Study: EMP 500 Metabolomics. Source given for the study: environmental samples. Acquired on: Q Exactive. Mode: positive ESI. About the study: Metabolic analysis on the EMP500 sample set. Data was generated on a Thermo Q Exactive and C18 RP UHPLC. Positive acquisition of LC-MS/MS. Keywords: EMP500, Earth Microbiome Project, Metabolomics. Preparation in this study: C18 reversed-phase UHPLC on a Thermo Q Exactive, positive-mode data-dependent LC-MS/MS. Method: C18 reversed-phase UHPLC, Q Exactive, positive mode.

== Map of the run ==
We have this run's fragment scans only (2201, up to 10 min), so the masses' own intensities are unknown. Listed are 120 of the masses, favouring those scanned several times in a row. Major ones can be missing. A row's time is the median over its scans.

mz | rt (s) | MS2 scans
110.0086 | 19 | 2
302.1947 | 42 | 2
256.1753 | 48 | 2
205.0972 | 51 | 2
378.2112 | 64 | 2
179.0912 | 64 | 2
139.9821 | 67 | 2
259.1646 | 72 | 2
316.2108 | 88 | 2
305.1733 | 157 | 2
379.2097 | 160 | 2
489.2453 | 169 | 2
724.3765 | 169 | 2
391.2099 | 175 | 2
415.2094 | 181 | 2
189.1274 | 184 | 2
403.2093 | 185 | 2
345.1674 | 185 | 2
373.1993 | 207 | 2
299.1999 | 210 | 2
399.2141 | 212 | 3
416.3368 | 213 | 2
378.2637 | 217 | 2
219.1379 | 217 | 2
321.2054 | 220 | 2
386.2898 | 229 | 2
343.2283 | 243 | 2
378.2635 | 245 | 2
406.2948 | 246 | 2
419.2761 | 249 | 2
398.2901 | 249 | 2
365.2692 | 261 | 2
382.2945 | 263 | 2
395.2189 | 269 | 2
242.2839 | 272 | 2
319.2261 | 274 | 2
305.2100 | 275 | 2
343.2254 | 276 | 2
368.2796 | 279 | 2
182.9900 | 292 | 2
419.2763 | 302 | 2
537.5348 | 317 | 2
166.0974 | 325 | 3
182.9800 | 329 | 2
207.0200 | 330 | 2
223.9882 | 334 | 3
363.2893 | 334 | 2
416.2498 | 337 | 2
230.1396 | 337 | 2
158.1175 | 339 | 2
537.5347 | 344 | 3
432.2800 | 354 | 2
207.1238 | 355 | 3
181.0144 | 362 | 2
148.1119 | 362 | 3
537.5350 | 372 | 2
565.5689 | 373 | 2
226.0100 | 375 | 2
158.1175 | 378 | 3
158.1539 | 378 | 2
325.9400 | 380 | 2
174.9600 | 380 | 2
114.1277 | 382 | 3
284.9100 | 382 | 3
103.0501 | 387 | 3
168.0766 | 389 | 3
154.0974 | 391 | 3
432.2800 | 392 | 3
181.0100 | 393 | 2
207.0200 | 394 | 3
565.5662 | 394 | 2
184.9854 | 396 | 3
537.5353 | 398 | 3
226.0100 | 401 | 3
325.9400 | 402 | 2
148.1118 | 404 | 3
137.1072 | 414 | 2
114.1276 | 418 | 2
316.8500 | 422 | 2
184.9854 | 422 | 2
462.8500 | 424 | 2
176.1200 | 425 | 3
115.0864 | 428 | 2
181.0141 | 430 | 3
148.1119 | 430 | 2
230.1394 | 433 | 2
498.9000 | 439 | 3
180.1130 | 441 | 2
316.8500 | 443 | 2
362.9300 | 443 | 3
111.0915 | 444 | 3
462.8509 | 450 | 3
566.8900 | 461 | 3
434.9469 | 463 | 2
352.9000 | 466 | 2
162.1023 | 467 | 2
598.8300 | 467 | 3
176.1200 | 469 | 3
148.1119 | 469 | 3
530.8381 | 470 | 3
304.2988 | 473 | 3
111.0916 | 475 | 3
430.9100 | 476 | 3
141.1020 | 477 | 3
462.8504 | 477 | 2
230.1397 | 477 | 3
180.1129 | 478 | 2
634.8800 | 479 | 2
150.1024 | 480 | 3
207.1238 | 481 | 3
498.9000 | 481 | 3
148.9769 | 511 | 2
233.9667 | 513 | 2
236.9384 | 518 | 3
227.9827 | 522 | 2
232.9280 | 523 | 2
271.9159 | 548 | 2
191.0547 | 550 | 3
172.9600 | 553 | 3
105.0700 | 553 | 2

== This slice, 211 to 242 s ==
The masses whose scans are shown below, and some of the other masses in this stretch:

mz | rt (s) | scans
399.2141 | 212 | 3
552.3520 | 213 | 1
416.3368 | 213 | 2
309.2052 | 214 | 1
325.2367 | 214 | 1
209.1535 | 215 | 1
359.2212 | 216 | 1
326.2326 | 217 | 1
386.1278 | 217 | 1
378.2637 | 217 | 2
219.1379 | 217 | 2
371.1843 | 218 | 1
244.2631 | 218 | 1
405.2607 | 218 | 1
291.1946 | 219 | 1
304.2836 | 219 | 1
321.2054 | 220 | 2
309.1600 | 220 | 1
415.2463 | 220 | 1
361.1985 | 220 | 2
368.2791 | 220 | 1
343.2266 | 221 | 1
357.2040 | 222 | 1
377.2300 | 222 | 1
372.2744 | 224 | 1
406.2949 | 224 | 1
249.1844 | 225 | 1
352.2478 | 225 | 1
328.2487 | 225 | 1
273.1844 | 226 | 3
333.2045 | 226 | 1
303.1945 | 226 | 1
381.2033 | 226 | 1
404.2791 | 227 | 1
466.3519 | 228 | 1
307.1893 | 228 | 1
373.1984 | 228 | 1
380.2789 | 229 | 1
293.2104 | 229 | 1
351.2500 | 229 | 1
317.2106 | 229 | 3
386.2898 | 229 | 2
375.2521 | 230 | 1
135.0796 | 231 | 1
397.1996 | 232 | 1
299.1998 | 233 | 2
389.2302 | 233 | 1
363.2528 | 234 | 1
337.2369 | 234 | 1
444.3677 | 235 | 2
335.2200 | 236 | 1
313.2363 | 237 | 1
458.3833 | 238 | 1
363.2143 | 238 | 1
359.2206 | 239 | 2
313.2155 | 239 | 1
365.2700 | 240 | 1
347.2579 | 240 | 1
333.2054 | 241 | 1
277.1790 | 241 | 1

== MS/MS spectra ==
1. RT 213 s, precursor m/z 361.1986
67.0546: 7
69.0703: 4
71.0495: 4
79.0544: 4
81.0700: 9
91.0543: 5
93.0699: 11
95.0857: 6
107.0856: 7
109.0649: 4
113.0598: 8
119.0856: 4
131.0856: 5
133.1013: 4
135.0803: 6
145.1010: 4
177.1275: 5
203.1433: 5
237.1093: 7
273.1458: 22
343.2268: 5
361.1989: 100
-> Ion formula probably C21H29O5+. This scan alone may not settle the call.
Peaks: 67.0546: C5H7+; 69.0703: C5H9+; 71.0495: C4H7O+; 79.0544: C6H7+; 81.0700: C6H9+; 91.0543: C7H7+; 93.0699: C7H9+; 95.0857: C7H11+; 107.0856: C8H11+; 109.0649: C7H9O+; 113.0598: C6H9O2+; 119.0856: C9H11+; 131.0856: C10H11+; 133.1013: C10H13+; 135.0803: C9H11O+; 145.1010: C11H13+; 177.1275: C12H17O+; 203.1433: C14H19O+; 361.1989: C21H29O5+ precursor

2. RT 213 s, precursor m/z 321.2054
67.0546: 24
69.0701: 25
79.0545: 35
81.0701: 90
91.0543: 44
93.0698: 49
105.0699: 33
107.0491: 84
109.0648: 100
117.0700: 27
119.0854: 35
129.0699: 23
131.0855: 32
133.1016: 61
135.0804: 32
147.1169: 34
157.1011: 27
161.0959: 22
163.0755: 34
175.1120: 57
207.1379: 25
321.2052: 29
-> Composition C19H29O4+; not identified further.
Peaks: 67.0546: C5H7+; 69.0701: C5H9+; 79.0545: C6H7+; 81.0701: C6H9+; 91.0543: C7H7+; 93.0698: C7H9+; 105.0699: C8H9+; 107.0491: C7H7O+; 109.0648: C7H9O+; 117.0700: C9H9+; 119.0854: C9H11+; 129.0699: C10H9+; 131.0855: C10H11+; 133.1016: C10H13+; 135.0804: C9H11O+; 147.1169: C11H15+; 157.1011: C12H13+; 161.0959: C11H13O+; 163.0755: C10H11O2+; 175.1120: C12H15O+; 207.1379: C13H19O2+; 321.2052: C19H29O4+ precursor

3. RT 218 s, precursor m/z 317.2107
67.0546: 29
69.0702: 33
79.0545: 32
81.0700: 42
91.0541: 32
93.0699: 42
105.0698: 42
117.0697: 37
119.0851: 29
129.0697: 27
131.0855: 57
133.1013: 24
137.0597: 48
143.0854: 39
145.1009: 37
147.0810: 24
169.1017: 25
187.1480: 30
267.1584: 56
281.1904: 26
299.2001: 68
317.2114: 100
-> Composition C20H29O3+; not identified further.
Peaks: 67.0546: C5H7+; 69.0702: C5H9+; 79.0545: C6H7+; 81.0700: C6H9+; 91.0541: C7H7+; 93.0699: C7H9+; 105.0698: C8H9+; 117.0697: C9H9+; 119.0851: C9H11+; 129.0697: C10H9+; 131.0855: C10H11+; 133.1013: C10H13+; 137.0597: C8H9O2+; 143.0854: C11H11+; 145.1009: C11H13+; 147.0810: C10H11O+; 169.1017: C13H13+; 187.1480: C14H19+; 281.1904: C20H25O+ (2 H2O lost); 299.2001: C20H27O2+ (H2O lost); 317.2114: C20H29O3+ precursor
Chance of each structure: Prostaglandin J2, CCCCCC(O)C=CC1C(=O)C=CC1CC=CCCCC(=O)O as [M+H-H2O]+: 0.14; PGI2, CCCCCC(O)C=CC1C(O)CC2OC(=CCCCC(=O)O)CC21 as [M+H-2H2O]+: 0.11; CC(C)c1ccc2c(c1)C(O)CC1C(C)(C(=O)O)CCCC21C as [M+H]+: 0.04; other: 0.71

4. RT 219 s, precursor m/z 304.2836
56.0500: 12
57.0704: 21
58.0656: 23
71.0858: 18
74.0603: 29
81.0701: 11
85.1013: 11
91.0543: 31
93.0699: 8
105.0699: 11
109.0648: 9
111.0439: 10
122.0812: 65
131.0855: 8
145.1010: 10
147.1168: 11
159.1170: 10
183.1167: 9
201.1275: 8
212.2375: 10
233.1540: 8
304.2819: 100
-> Candidate ion formulas, none certain: C17H38NO3+ 0.73. If C17H38NO3+: assigned ions: 212.2375 C14H30N+, 147.1168 C11H15+, 122.0812 C4H12NO3+, 109.0648 C7H9O+, 105.0699 C8H9+, 93.0699 C7H9+, 91.0543 C7H7+, 85.1013 C6H13+, 81.0701 C6H9+, 74.0603 C3H8NO+, 71.0858 C5H11+, 58.0656 C3H8N+, 57.0704 C4H9+, 56.0500 C3H6N+.

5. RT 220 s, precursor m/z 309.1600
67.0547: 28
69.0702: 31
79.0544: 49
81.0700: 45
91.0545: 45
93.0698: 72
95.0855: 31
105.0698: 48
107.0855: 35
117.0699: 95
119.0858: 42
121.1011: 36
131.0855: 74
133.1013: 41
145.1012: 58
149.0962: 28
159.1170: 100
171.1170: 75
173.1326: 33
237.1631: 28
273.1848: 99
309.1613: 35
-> Ion formula probably C18H26ClO2+.
Peaks: 67.0547: C5H7+; 69.0702: C5H9+; 79.0544: C6H7+; 81.0700: C6H9+; 91.0545: C7H7+; 93.0698: C7H9+; 95.0855: C7H11+; 105.0698: C8H9+; 107.0855: C8H11+; 117.0699: C9H9+; 119.0858: C9H11+; 121.1011: C9H13+; 131.0855: C10H11+; 133.1013: C10H13+; 145.1012: C11H13+; 149.0962: C10H13O+; 159.1170: C12H15+; 171.1170: C13H15+; 173.1326: C13H17+; 237.1631: C18H21+; 273.1848: C18H25O2+ (HCl lost); 309.1613: C18H26ClO2+ precursor

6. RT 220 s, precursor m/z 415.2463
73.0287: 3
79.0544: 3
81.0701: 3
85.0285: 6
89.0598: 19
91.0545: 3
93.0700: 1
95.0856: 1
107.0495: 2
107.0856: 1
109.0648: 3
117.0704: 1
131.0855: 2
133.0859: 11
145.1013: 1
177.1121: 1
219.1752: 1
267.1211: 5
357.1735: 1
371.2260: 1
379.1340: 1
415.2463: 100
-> Ion formula probably C23H36NaO5+. This scan alone may not settle the call.
Peaks: 73.0287: C3H5O2+; 79.0544: C6H7+; 81.0701: C6H9+; 85.0285: C4H5O2+; 91.0545: C7H7+; 93.0700: C7H9+; 95.0856: C7H11+; 107.0495: C7H7O+; 107.0856: C8H11+; 109.0648: C7H9O+; 117.0704: C9H9+; 131.0855: C10H11+; 145.1013: C11H13+; 219.1752: C15H23O+; 267.1211: C12H20NaO5+; 415.2463: C23H36NaO5+ precursor

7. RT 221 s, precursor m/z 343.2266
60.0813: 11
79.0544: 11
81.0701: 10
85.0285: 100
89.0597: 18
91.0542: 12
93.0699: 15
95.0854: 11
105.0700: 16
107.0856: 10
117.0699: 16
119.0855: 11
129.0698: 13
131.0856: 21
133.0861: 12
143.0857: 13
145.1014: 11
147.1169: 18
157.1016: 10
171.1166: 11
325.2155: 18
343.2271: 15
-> Composition C22H31O3+; not identified further.
Peaks: 79.0544: C6H7+; 81.0701: C6H9+; 85.0285: C4H5O2+; 91.0542: C7H7+; 93.0699: C7H9+; 95.0854: C7H11+; 105.0700: C8H9+; 107.0856: C8H11+; 117.0699: C9H9+; 119.0855: C9H11+; 129.0698: C10H9+; 131.0856: C10H11+; 143.0857: C11H11+; 145.1014: C11H13+; 147.1169: C11H15+; 157.1016: C12H13+; 171.1166: C13H15+; 325.2155: C22H29O2+ (H2O lost); 343.2271: C22H31O3+ precursor
Chance of each structure: Iloprost, CC#CCC(C)C(O)C=CC1C(O)CC2CC(=CCCCC(=O)O)CC21 as [M+H-H2O]+: 0.45; CCC1OC1CC=CCC=CCC=CCC=CC=CC1CCC(=O)O1 as [M+H]+: 0.23; other: 0.32

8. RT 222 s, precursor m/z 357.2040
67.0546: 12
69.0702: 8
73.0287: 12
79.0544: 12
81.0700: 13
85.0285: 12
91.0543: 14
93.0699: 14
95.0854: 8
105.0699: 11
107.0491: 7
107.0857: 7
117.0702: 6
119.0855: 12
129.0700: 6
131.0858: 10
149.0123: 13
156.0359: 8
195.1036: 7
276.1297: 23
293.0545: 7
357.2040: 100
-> Ion formula probably C22H29O4+. This scan alone may not settle the call.
Peaks: 67.0546: C5H7+; 69.0702: C5H9+; 73.0287: C3H5O2+; 79.0544: C6H7+; 81.0700: C6H9+; 85.0285: C4H5O2+; 91.0543: C7H7+; 93.0699: C7H9+; 95.0854: C7H11+; 105.0699: C8H9+; 107.0491: C7H7O+; 107.0857: C8H11+; 117.0702: C9H9+; 119.0855: C9H11+; 129.0700: C10H9+; 131.0858: C10H11+; 357.2040: C22H29O4+ precursor

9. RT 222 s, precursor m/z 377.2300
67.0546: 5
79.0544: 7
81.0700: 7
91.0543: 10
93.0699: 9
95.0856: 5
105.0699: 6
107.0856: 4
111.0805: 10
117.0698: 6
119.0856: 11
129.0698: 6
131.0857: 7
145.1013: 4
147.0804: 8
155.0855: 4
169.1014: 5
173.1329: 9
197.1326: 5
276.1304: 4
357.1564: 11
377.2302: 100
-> Ion formula probably C22H33O5+.
Peaks: 67.0546: C5H7+; 79.0544: C6H7+; 81.0700: C6H9+; 91.0543: C7H7+; 93.0699: C7H9+; 95.0856: C7H11+; 105.0699: C8H9+; 107.0856: C8H11+; 111.0805: C7H11O+; 117.0698: C9H9+; 119.0856: C9H11+; 129.0698: C10H9+; 131.0857: C10H11+; 145.1013: C11H13+; 147.0804: C10H11O+; 155.0855: C12H11+; 169.1014: C13H13+; 173.1329: C13H17+; 197.1326: C15H17+; 377.2302: C22H33O5+ precursor

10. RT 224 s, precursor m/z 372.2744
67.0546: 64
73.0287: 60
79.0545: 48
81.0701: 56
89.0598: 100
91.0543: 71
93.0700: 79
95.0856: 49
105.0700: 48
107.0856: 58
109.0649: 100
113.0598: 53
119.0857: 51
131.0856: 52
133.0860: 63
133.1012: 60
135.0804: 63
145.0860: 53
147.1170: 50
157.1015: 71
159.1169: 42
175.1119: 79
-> Ion formula probably C20H38NO5+.
Peaks: 67.0546: C5H7+; 73.0287: C3H5O2+; 79.0545: C6H7+; 81.0701: C6H9+; 91.0543: C7H7+; 93.0700: C7H9+; 95.0856: C7H11+; 105.0700: C8H9+; 107.0856: C8H11+; 109.0649: C7H9O+; 113.0598: C6H9O2+; 119.0857: C9H11+; 131.0856: C10H11+; 133.1012: C10H13+; 135.0804: C9H11O+; 145.0860: C7H13O3+; 147.1170: C11H15+; 157.1015: C12H13+; 159.1169: C12H15+; 175.1119: C12H15O+

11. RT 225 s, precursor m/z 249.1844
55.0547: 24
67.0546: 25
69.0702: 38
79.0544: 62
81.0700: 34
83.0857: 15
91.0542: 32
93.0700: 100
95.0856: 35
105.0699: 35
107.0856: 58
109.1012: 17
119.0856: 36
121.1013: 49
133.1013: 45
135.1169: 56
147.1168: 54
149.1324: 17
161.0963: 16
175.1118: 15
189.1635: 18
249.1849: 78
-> Composition C16H25O2+; not identified further.
Peaks: 55.0547: C4H7+; 67.0546: C5H7+; 69.0702: C5H9+; 79.0544: C6H7+; 81.0700: C6H9+; 83.0857: C6H11+; 91.0542: C7H7+; 93.0700: C7H9+; 95.0856: C7H11+; 105.0699: C8H9+; 107.0856: C8H11+; 109.1012: C8H13+; 119.0856: C9H11+; 121.1013: C9H13+; 133.1013: C10H13+; 135.1169: C10H15+; 147.1168: C11H15+; 149.1324: C11H17+; 161.0963: C11H13O+ (C5H12O lost); 175.1118: C12H15O+ (C4H10O lost); 189.1635: C14H21+ (C2H4O2 lost); 249.1849: C16H25O2+ precursor

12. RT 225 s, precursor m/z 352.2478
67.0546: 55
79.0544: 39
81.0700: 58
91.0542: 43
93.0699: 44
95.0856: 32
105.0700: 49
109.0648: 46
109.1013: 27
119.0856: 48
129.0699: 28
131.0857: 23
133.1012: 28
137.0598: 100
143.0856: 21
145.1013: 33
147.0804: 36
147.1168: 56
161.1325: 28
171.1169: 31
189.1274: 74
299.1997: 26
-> Likely formula C20H30O4 ([M+NH4]+, ion C20H34NO4+).
Peaks: 67.0546: C5H7+; 79.0544: C6H7+; 81.0700: C6H9+; 91.0542: C7H7+; 93.0699: C7H9+; 95.0856: C7H11+; 105.0700: C8H9+; 109.0648: C7H9O+; 109.1013: C8H13+; 119.0856: C9H11+; 129.0699: C10H9+; 131.0857: C10H11+; 133.1012: C10H13+; 137.0598: C8H9O2+; 143.0856: C11H11+; 145.1013: C11H13+; 147.0804: C10H11O+; 147.1168: C11H15+; 161.1325: C12H17+; 171.1169: C13H15+; 189.1274: C13H17O+; 299.1997: C20H27O2+ (2 H2O + NH3 lost)

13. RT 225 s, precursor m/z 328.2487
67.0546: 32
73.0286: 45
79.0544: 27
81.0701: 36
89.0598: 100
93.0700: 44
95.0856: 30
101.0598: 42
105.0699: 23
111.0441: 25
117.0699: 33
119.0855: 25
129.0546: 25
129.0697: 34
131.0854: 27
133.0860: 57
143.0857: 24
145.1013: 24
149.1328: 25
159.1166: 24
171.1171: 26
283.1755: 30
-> Ion formula probably C18H34NO4+.
Peaks: 67.0546: C5H7+; 73.0286: C3H5O2+; 79.0544: C6H7+; 81.0701: C6H9+; 93.0700: C7H9+; 95.0856: C7H11+; 101.0598: C5H9O2+; 105.0699: C8H9+; 111.0441: C6H7O2+; 117.0699: C9H9+; 119.0855: C9H11+; 129.0546: C6H9O3+; 129.0697: C10H9+; 131.0854: C10H11+; 143.0857: C11H11+; 145.1013: C11H13+; 149.1328: C11H17+; 159.1166: C12H15+; 171.1171: C13H15+

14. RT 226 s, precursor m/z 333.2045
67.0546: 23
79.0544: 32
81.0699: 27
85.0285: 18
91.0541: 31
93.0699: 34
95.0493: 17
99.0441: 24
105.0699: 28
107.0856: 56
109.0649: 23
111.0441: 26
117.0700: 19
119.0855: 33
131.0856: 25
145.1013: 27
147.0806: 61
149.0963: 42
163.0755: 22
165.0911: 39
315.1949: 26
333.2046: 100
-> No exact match. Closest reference: 7-ethenyl-1,4a,7-trimethyl-6-oxo-2,3,4,8,8a,9,10,10a-octahydrophenanthrene-1-carboxylic acid, C=CC1(C)CC2CCC3C(C)(C(=O)O)CCCC3(C)C2=CC1=O ([M+H]+ 317.2111), shifted by +15.9949 (+O). Likely C20H28O4, observed as [M+H]+. The link is tentative.
Peaks: 67.0546: C5H7+; 79.0544: C6H7+; 81.0699: C6H9+; 85.0285: C4H5O2+; 91.0541: C7H7+; 93.0699: C7H9+; 95.0493: C6H7O+; 105.0699: C8H9+; 107.0856: C8H11+; 109.0649: C7H9O+; 111.0441: C6H7O2+; 117.0700: C9H9+; 119.0855: C9H11+; 131.0856: C10H11+; 145.1013: C11H13+; 147.0806: C10H11O+; 149.0963: C10H13O+; 163.0755: C10H11O2+; 165.0911: C10H13O2+; 333.2046: C20H29O4+ precursor

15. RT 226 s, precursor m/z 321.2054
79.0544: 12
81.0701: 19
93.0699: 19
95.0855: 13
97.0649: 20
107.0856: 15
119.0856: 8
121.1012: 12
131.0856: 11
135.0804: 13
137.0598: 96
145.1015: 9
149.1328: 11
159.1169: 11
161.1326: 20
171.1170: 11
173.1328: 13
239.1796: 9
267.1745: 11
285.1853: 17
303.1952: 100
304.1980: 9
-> Likely formula C19H28O4 ([M+H]+, ion C19H29O4+).
Peaks: 79.0544: C6H7+; 81.0701: C6H9+; 93.0699: C7H9+; 95.0855: C7H11+; 97.0649: C6H9O+; 107.0856: C8H11+; 119.0856: C9H11+; 121.1012: C9H13+; 131.0856: C10H11+; 135.0804: C9H11O+; 137.0598: C8H9O2+; 145.1015: C11H13+; 149.1328: C11H17+; 159.1169: C12H15+; 161.1326: C12H17+; 171.1170: C13H15+; 173.1328: C13H17+; 239.1796: C18H23+; 267.1745: C19H23O+ (3 H2O lost); 285.1853: C19H25O2+ (2 H2O lost); 303.1952: C19H27O3+ (H2O lost)

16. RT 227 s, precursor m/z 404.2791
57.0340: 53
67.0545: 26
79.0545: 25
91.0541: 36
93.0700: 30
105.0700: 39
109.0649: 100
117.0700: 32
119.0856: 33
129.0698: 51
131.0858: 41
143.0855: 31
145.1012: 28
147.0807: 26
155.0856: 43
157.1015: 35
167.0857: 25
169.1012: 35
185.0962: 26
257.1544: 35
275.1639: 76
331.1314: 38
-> Composition C24H38NO4+; not identified further.
Peaks: 57.0340: C3H5O+; 67.0545: C5H7+; 79.0545: C6H7+; 91.0541: C7H7+; 93.0700: C7H9+; 105.0700: C8H9+; 109.0649: C7H9O+; 117.0700: C9H9+; 119.0856: C9H11+; 129.0698: C10H9+; 131.0858: C10H11+; 143.0855: C11H11+; 145.1012: C11H13+; 147.0807: C10H11O+; 155.0856: C12H11+; 157.1015: C12H13+; 167.0857: C13H11+; 169.1012: C13H13+; 185.0962: C13H13O+; 257.1544: C17H21O2+; 275.1639: C17H23O3+

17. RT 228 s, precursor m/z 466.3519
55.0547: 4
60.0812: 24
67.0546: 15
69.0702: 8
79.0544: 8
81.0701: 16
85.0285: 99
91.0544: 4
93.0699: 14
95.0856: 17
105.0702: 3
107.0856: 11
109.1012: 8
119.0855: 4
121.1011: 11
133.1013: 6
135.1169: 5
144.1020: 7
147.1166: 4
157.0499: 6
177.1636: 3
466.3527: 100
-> Level 3: CAR 20:3;O | C27H47NO5 | [M+H]+.
Peaks: 60.0812: C3H10N+; 67.0546: C5H7+; 69.0702: C5H9+; 79.0544: C6H7+; 81.0701: C6H9+; 85.0285: C4H5O2+; 93.0699: C7H9+; 95.0856: C7H11+; 107.0856: C8H11+; 109.1012: C8H13+; 121.1011: C9H13+; 133.1013: C10H13+; 135.1169: C10H15+; 144.1020: C7H14NO2+; 157.0499: C7H9O4+; 466.3527: C27H48NO5+ precursor

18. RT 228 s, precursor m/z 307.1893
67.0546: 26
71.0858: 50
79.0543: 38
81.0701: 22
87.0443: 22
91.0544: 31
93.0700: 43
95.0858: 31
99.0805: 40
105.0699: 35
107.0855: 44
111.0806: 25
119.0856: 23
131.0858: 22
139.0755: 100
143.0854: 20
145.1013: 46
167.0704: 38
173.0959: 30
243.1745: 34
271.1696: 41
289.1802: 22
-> Composition C18H27O4+; not identified further.
Peaks: 67.0546: C5H7+; 71.0858: C5H11+; 79.0543: C6H7+; 81.0701: C6H9+; 87.0443: C4H7O2+; 91.0544: C7H7+; 93.0700: C7H9+; 95.0858: C7H11+; 99.0805: C6H11O+; 105.0699: C8H9+; 107.0855: C8H11+; 111.0806: C7H11O+; 119.0856: C9H11+; 131.0858: C10H11+; 139.0755: C8H11O2+; 143.0854: C11H11+; 145.1013: C11H13+; 167.0704: C9H11O3+; 173.0959: C12H13O+; 243.1745: C17H23O+ (CH2O2 + H2O lost); 271.1696: C18H23O2+ (2 H2O lost); 289.1802: C18H25O3+ (H2O lost)

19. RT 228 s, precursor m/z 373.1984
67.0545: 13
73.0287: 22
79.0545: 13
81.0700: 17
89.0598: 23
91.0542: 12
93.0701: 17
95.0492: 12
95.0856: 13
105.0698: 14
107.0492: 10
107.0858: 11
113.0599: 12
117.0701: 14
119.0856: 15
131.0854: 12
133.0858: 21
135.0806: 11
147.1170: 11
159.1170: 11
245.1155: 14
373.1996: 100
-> Ion formula probably C20H30NaO5+.
Peaks: 67.0545: C5H7+; 73.0287: C3H5O2+; 79.0545: C6H7+; 81.0700: C6H9+; 91.0542: C7H7+; 93.0701: C7H9+; 95.0492: C6H7O+; 95.0856: C7H11+; 105.0698: C8H9+; 107.0492: C7H7O+; 107.0858: C8H11+; 113.0599: C6H9O2+; 117.0701: C9H9+; 119.0856: C9H11+; 131.0854: C10H11+; 135.0806: C9H11O+; 147.1170: C11H15+; 159.1170: C12H15+; 245.1155: C13H18NaO3+; 373.1996: C20H30NaO5+ precursor

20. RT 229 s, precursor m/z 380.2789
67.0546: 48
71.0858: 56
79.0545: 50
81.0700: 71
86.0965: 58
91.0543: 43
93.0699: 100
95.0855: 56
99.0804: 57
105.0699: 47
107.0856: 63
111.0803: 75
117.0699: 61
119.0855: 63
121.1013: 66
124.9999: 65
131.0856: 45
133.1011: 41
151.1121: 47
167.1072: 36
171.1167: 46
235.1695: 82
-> Candidate ion formulas, none certain: C22H38NO4+ 0.89. If C22H38NO4+: assigned product ions: 235.1695 C15H23O2+, 171.1167 C13H15+, 167.1072 C10H15O2+, 151.1121 C10H15O+, 133.1011 C10H13+, 131.0856 C10H11+, 121.1013 C9H13+, 119.0855 C9H11+, 117.0699 C9H9+, 111.0803 C7H11O+, 107.0856 C8H11+, 105.0699 C8H9+, 99.0804 C6H11O+, 95.0855 C7H11+, 93.0699 C7H9+, 91.0543 C7H7+, 86.0965 C5H12N+, 81.0700 C6H9+, 79.0545 C6H7+, 71.0858 C5H11+, 67.0546 C5H7+.

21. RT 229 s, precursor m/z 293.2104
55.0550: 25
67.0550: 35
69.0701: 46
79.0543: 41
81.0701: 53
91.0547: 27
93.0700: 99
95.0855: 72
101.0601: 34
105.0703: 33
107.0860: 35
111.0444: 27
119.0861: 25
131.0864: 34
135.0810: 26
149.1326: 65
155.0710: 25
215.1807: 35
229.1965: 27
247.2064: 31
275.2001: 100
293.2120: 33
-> Composition C18H29O3+; not identified further.
Peaks: 55.0550: C4H7+; 67.0550: C5H7+; 69.0701: C5H9+; 79.0543: C6H7+; 81.0701: C6H9+; 91.0547: C7H7+; 93.0700: C7H9+; 95.0855: C7H11+; 101.0601: C5H9O2+; 105.0703: C8H9+; 107.0860: C8H11+; 111.0444: C6H7O2+; 119.0861: C9H11+; 131.0864: C10H11+; 135.0810: C9H11O+; 149.1326: C11H17+; 155.0710: C8H11O3+; 247.2064: C17H27O+ (CH2O2 lost); 275.2001: C18H27O2+ (H2O lost); 293.2120: C18H29O3+ precursor

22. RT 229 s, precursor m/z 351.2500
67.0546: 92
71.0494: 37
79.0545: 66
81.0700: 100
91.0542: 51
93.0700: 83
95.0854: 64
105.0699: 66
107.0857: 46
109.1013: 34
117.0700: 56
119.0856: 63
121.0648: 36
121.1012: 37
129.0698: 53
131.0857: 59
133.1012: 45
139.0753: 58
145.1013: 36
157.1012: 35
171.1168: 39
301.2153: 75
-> A weak lead: MG 18:3;O, C21H36O5, [M+H-H2O]+.
Peaks: 67.0546: C5H7+; 71.0494: C4H7O+; 79.0545: C6H7+; 81.0700: C6H9+; 91.0542: C7H7+; 93.0700: C7H9+; 95.0854: C7H11+; 105.0699: C8H9+; 107.0857: C8H11+; 109.1013: C8H13+; 117.0700: C9H9+; 119.0856: C9H11+; 121.0648: C8H9O+; 121.1012: C9H13+; 129.0698: C10H9+; 131.0857: C10H11+; 133.1012: C10H13+; 139.0753: C8H11O2+; 145.1013: C11H13+; 157.1012: C12H13+; 171.1168: C13H15+; 301.2153: C20H29O2+

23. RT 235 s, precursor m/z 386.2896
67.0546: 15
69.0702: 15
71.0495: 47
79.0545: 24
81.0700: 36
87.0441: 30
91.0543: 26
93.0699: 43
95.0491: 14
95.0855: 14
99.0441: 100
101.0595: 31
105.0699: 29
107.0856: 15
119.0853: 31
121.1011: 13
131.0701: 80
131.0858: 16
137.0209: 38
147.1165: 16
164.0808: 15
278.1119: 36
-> Likely formula C21H36O5 ([M+NH4]+, ion C21H40NO5+).
Peaks: 67.0546: C5H7+; 69.0702: C5H9+; 71.0495: C4H7O+; 79.0545: C6H7+; 81.0700: C6H9+; 87.0441: C4H7O2+; 91.0543: C7H7+; 93.0699: C7H9+; 95.0491: C6H7O+; 95.0855: C7H11+; 99.0441: C5H7O2+; 101.0595: C5H9O2+; 105.0699: C8H9+; 107.0856: C8H11+; 119.0853: C9H11+; 121.1011: C9H13+; 131.0701: C6H11O3+; 131.0858: C10H11+; 147.1165: C11H15+

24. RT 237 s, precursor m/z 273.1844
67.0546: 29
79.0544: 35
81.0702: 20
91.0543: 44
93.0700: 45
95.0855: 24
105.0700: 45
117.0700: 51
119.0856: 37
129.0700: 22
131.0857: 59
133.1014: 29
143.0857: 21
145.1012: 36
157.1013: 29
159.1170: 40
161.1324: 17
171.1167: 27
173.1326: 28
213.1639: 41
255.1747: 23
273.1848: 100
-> Composition C18H25O2+; not identified further.
Peaks: 67.0546: C5H7+; 79.0544: C6H7+; 81.0702: C6H9+; 91.0543: C7H7+; 93.0700: C7H9+; 95.0855: C7H11+; 105.0700: C8H9+; 117.0700: C9H9+; 119.0856: C9H11+; 129.0700: C10H9+; 131.0857: C10H11+; 133.1014: C10H13+; 143.0857: C11H11+; 145.1012: C11H13+; 157.1013: C12H13+; 159.1170: C12H15+; 161.1324: C12H17+; 171.1167: C13H15+; 173.1326: C13H17+; 213.1639: C16H21+ (C2H4O2 lost); 255.1747: C18H23O+ (H2O lost); 273.1848: C18H25O2+ precursor

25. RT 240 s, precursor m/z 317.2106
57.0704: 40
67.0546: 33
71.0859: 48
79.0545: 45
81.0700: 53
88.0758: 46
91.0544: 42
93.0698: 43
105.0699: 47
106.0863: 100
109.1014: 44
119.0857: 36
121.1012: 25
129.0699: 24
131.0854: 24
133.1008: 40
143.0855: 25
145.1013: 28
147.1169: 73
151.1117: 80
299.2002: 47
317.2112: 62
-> Neutral losses: H2O to 299.2002. Low-mass fragments fit 151.1117 C10H15O+, 147.1169 C11H15+, 145.1013 C11H13+, 143.0855 C11H11+, 133.1008 C10H13+, 131.0854 C10H11+, 129.0699 C10H9+, 121.1012 C9H13+, 119.0857 C9H11+, 109.1014 C8H13+, 106.0863 C4H12NO2+, 105.0699 C8H9+, 93.0698 C7H9+, 91.0544 C7H7+, 88.0758 C4H10NO+, 81.0700 C6H9+, 79.0545 C6H7+, 71.0859 C5H11+, 67.0546 C5H7+, 57.0704 C4H9+. Commonly read as 91.0544 (benzyl or tropylium), though other structures fit.

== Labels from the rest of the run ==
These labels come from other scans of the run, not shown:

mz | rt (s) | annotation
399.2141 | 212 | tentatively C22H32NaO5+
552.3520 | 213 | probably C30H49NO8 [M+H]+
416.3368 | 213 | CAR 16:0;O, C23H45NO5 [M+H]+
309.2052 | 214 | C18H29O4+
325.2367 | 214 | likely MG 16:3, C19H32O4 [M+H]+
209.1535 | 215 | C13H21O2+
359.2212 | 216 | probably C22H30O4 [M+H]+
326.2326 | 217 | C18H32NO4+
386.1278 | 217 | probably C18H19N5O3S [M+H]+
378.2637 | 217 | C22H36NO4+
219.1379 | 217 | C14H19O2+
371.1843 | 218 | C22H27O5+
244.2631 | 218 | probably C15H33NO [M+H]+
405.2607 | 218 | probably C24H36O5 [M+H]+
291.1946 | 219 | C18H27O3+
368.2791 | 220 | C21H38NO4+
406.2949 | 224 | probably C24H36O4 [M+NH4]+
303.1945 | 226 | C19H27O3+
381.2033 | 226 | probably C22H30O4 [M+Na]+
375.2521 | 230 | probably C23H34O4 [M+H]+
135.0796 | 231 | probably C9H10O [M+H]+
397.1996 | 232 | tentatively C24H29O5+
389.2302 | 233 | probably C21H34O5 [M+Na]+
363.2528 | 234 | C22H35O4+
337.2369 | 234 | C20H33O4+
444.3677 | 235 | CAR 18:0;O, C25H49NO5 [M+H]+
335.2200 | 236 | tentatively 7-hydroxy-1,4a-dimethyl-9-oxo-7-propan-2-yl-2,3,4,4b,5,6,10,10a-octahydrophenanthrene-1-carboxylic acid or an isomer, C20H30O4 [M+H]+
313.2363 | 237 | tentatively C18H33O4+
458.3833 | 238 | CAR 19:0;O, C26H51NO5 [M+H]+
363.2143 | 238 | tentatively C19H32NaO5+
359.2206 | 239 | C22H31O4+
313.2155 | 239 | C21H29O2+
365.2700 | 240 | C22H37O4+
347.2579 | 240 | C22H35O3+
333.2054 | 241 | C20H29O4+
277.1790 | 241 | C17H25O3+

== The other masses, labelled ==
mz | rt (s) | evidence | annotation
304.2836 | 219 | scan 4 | unknown
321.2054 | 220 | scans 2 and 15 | probably C19H28O4 [M+H]+
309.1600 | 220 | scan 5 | tentatively C18H26ClO2+
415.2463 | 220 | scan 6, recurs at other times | tentatively C23H36NaO5+ (perhaps background, or a peak's tail)
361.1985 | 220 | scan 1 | tentatively C21H29O5+
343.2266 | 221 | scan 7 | C22H31O3+
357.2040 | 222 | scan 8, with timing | tentatively C22H29O4+, though it may just be [M+Na]+ of the molecule that gives 352.2478 (C20H30O4)
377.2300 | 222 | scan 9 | tentatively C22H33O5+
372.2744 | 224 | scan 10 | tentatively C20H38NO5+
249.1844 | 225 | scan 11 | C16H25O2+
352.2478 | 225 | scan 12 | probably C20H30O4 [M+NH4]+
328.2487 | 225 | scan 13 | tentatively C18H34NO4+
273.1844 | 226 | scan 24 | C18H25O2+
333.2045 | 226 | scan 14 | probably C20H28O4 [M+H]+
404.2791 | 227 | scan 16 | C24H38NO4+
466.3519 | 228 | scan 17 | CAR 20:3;O, C27H47NO5 [M+H]+
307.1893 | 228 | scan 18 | C18H27O4+
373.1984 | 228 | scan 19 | tentatively C20H30NaO5+
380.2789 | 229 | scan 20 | unknown
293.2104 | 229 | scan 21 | C18H29O3+
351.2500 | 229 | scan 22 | tentatively MG 18:3;O, C21H36O5 [M+H-H2O]+
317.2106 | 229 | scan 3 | C20H29O3+
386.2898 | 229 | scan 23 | probably C21H36O5 [M+NH4]+
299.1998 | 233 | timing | probably [M+H-2H2O]+ of the molecule that gives 335.2200 (C20H30O4)

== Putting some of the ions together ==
- At 236 s, 2 masses probably come from one molecule, tentatively 7-hydroxy-1,4a-dimethyl-9-oxo-7-propan-2-yl-2,3,4,4b,5,6,10,10a-octahydrophenanthrene-1-carboxylic acid or an isomer (C20H30O4): 335.2200 [M+H]+ and 299.1998 [M+H-2H2O]+.